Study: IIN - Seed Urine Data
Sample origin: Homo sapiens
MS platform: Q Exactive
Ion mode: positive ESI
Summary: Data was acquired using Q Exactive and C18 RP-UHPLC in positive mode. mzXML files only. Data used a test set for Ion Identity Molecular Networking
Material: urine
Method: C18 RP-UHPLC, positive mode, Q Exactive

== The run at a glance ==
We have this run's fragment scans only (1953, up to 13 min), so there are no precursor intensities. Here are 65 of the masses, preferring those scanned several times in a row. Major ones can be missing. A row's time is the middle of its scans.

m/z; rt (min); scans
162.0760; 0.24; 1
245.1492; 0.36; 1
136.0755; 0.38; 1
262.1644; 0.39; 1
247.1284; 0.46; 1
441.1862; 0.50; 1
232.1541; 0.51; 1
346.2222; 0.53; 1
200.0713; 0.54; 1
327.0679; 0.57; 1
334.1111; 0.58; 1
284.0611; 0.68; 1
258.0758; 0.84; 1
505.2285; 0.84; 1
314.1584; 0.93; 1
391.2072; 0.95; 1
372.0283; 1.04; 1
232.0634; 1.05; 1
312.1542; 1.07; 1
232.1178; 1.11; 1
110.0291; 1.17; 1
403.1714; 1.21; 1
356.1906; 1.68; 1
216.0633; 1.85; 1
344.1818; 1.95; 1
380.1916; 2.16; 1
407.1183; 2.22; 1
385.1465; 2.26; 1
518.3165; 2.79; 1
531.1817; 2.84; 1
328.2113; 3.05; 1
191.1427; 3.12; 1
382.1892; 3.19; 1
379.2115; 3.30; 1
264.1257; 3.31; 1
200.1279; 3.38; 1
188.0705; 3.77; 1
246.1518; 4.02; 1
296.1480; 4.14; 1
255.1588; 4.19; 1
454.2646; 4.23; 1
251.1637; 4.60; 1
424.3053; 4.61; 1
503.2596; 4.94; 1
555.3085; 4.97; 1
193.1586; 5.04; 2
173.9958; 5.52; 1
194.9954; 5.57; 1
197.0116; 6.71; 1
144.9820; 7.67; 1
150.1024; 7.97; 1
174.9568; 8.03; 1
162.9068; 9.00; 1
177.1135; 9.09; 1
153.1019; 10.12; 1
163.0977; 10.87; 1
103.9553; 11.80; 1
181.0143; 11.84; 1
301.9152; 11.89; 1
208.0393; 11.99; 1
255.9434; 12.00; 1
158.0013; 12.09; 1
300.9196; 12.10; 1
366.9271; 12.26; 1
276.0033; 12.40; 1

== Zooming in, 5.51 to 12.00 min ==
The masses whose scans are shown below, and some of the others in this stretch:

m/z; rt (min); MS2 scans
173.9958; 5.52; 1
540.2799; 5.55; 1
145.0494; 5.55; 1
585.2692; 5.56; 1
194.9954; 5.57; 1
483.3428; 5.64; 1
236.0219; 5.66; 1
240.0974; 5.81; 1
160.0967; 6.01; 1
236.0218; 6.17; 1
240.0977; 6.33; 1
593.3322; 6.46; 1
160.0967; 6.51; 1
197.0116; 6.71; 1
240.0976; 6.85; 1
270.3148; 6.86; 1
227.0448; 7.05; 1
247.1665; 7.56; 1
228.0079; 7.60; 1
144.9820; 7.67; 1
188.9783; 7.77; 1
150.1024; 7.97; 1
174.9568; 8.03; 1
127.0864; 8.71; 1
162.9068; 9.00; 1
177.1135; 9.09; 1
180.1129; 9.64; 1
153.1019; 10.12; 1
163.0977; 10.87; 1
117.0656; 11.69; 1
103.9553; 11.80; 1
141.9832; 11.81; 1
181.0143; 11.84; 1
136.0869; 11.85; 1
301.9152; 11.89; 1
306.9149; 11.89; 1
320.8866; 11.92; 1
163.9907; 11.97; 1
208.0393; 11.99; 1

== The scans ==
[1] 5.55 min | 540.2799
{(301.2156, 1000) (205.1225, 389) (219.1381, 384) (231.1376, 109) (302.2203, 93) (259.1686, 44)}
C27H42NO10+; most likely C27H38O10 as [M+NH4]+. No structure assigned. Class: Prenol lipids.
Fragment ions: 301.2156 = C20H29O2+; 259.1686 = C17H23O2+; 231.1376 = C15H19O2+; 219.1381 = C14H19O2+; 205.1225 = C13H17O2+

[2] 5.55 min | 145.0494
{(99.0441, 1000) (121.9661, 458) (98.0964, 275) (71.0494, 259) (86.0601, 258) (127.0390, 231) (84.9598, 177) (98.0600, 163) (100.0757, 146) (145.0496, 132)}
Composition C6H9O4+; not identified further.
Fragment ions: 145.0496 = C6H9O4+ (precursor); 127.0390 = C6H7O3+ (loss of H2O); 99.0441 = C5H7O2+ (loss of CH2O2); 71.0494 = C4H7O+ (loss of C2H2O3)

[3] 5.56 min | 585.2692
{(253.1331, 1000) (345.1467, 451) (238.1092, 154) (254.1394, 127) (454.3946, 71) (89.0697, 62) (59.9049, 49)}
C33H37N4O6+; most likely C33H36N4O6 as [M+H]+. No structure assigned. Class: Tetrapyrroles and derivatives.
Possible structures for C33H36N4O6 [M+H]+ (probability): C=CC1=C(C)C(=Cc2[nH]c(Cc3[nH]c(C=C4NC(=O)C(C)=C4CCC(=O)O)c(CCC(=O)O)c3C)c(C)c2C=C)NC1=O 14%; C=CC1=C(C)C(=O)NC1=Cc1[nH]c(Cc2[nH]c(C=C3NC(=O)C(C)=C3CCC(=O)O)c(CCC(=O)O)c2C)c(C=C)c1C 7%; C=C=c1c(C)c(O)[nH]c1=Cc1[nH]c(Cc2[nH]c(C=c3[nH]c(O)c(C)c3=CCC(=O)O)c(CCC(=O)O)c2C)c(C)c1C=C 4%; something else 75%
Fragment ions: 345.1467 = C21H19N3O2+•; 253.1331 = C16H17N2O+; 238.1092 = C15H14N2O+•

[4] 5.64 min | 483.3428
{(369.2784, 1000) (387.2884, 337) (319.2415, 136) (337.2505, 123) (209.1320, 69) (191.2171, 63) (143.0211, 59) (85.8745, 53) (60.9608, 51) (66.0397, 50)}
C26H47N2O6+; most likely C26H43NO6 as [M+NH4]+. No structure assigned. Class: Steroids and steroid derivatives.
Possible structures for C26H43NO6 [M+NH4]+ (probability): COC(=O)CCC(C)C1CCC2C3C(O)CC4CC(OC(N)=O)CCC4(C)C3CC(O)C12C 27%; CC(CCC(=O)NCOC=O)C1CCC2C3C(O)CC4CC(O)CCC4(C)C3CC(O)C12C 3%; something else 70%
Fragment ions: 387.2884 = C25H39O3+; 369.2784 = C25H37O2+; 319.2415 = C24H31+; 209.1320 = C16H17+

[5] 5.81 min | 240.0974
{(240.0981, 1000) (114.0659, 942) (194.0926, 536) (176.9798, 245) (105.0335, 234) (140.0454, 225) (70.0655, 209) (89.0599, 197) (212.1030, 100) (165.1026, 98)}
Tentative composition C10H14N3O4+.
Fragment ions: 240.0981 = C10H14N3O4+ (precursor); 212.1030 = C9H14N3O3+ (loss of CO); 194.0926 = C9H12N3O2+ (loss of CH2O2); 165.1026 = C9H13N2O+ (loss of CHNO3); 140.0454 = C5H6N3O2+; 114.0659 = C4H8N3O+; 105.0335 = C7H5O+; 89.0599 = C4H9O2+; 70.0655 = C4H8N+

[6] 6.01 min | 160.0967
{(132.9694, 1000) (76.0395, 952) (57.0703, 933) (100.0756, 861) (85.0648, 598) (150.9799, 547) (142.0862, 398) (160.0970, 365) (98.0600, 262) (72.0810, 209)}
C7H14NO3+; most likely C7H13NO3 as [M+H]+. No structure assigned.
Possible structures for C7H13NO3 [M+H]+ (probability): Gly-C5:0, CCCCC(=O)NCC(=O)O 7%; Isovalerylglycine, CC(C)CC(=O)NCC(=O)O 4%; 2-methylbutyrylglycine, CCC(C)C(=O)NCC(=O)O 3%; something else 86%
Fragment ions: 160.0970 = C7H14NO3+ (precursor); 142.0862 = C7H12NO2+ (loss of H2O); 100.0756 = C5H10NO+ (loss of C2H4O2); 98.0600 = C5H8NO+ (loss of C2H6O2); 85.0648 = C5H9O+ (loss of C2H5NO2); 76.0395 = C2H6NO2+ (loss of C5H8O); 72.0810 = C4H10N+ (loss of C3H4O3); 57.0703 = C4H9+

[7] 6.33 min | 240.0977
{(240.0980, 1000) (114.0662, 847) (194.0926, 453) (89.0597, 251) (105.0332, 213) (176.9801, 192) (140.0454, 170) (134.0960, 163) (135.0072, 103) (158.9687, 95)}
Tentative composition C10H14N3O4+.
Fragment ions: 240.0980 = C10H14N3O4+ (precursor); 194.0926 = C9H12N3O2+ (loss of CH2O2); 140.0454 = C5H6N3O2+; 134.0960 = C9H12N+; 114.0662 = C4H8N3O+; 105.0332 = C7H5O+; 89.0597 = C4H9O2+

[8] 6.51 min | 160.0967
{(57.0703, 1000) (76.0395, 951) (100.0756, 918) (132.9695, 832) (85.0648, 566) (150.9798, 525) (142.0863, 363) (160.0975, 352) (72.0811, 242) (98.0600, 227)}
C7H14NO3+; most likely C7H13NO3 as [M+H]+. No structure assigned.
Possible structures for C7H13NO3 [M+H]+ (probability): Gly-C5:0, CCCCC(=O)NCC(=O)O 7%; Isovalerylglycine, CC(C)CC(=O)NCC(=O)O 4%; 2-methylbutyrylglycine, CCC(C)C(=O)NCC(=O)O 3%; something else 86%
Fragment ions: 160.0975 = C7H14NO3+ (precursor); 142.0863 = C7H12NO2+ (loss of H2O); 100.0756 = C5H10NO+ (loss of C2H4O2); 98.0600 = C5H8NO+ (loss of C2H6O2); 85.0648 = C5H9O+ (loss of C2H5NO2); 76.0395 = C2H6NO2+ (loss of C5H8O); 72.0811 = C4H10N+ (loss of C3H4O3); 57.0703 = C4H9+

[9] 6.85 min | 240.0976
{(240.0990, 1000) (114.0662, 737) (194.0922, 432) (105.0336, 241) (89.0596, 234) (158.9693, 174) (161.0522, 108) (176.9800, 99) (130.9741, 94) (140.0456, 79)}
Tentative composition C10H14N3O4+.
Fragment ions: 240.0990 = C10H14N3O4+ (precursor); 194.0922 = C9H12N3O2+ (loss of CH2O2); 140.0456 = C5H6N3O2+; 114.0662 = C4H8N3O+; 105.0336 = C7H5O+; 89.0596 = C4H9O2+

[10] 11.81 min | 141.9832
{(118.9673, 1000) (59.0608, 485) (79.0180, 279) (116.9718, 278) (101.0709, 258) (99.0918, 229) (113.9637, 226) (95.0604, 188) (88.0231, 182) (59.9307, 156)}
Small ions: 79.0180 C5H3O+.

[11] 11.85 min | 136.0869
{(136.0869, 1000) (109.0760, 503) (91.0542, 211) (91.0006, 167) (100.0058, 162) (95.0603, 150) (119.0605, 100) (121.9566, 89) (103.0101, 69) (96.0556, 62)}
C7H10N3+; most likely C7H9N3 as [M+H]+. No structure assigned. A better scan would help confirm this.
Fragment ions: 136.0869 = C7H10N3+ (precursor); 119.0605 = C7H7N2+ (loss of NH3); 109.0760 = C6H9N2+ (loss of HCN); 96.0556 = C4H6N3+ (loss of C3H4); 95.0603 = C5H7N2+ (loss of C2H3N)

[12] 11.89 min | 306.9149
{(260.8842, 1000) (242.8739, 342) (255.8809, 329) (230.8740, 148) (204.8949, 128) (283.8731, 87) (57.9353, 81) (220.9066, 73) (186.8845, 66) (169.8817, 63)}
Reads as inorganic or metal-containing ion.

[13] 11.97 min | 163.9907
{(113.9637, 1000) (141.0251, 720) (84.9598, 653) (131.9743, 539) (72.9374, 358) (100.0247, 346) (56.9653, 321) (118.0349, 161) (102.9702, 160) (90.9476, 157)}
Reads as inorganic or metal-containing ion.

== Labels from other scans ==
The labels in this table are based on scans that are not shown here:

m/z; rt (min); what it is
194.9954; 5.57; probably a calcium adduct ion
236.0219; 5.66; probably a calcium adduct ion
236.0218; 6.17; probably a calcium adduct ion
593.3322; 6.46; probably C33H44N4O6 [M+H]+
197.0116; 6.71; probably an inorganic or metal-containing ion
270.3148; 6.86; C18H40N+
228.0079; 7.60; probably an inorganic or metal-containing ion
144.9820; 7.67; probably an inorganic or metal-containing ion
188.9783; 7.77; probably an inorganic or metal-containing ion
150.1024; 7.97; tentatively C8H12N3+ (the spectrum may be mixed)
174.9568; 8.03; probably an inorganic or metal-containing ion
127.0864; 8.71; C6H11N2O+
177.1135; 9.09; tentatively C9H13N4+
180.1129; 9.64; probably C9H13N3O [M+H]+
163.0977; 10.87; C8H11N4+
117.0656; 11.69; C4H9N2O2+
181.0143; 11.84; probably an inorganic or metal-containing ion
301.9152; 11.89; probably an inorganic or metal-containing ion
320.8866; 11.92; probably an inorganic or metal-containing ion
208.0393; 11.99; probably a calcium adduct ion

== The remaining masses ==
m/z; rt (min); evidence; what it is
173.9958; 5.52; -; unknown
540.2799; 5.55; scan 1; probably C27H38O10 [M+NH4]+
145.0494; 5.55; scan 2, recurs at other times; C6H9O4+ (perhaps background, or a peak's tail)
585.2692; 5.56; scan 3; probably C33H36N4O6 [M+H]+
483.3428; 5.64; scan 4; probably C26H43NO6 [M+NH4]+
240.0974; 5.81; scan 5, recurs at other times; tentatively C10H14N3O4+ (perhaps background, or a peak's tail)
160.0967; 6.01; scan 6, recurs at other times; probably C7H13NO3 [M+H]+ (perhaps background, or a peak's tail)
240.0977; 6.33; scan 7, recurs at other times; tentatively C10H14N3O4+ (perhaps background, or a peak's tail)
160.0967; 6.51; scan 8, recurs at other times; probably C7H13NO3 [M+H]+ (perhaps background, or a peak's tail)
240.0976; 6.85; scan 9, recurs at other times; tentatively C10H14N3O4+ (perhaps background, or a peak's tail)
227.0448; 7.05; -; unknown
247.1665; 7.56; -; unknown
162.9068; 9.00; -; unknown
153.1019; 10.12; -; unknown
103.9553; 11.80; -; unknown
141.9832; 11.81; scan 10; unknown
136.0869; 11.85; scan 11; probably C7H9N3 [M+H]+
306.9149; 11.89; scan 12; probably an inorganic or metal-containing ion
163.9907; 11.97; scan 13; probably an inorganic or metal-containing ion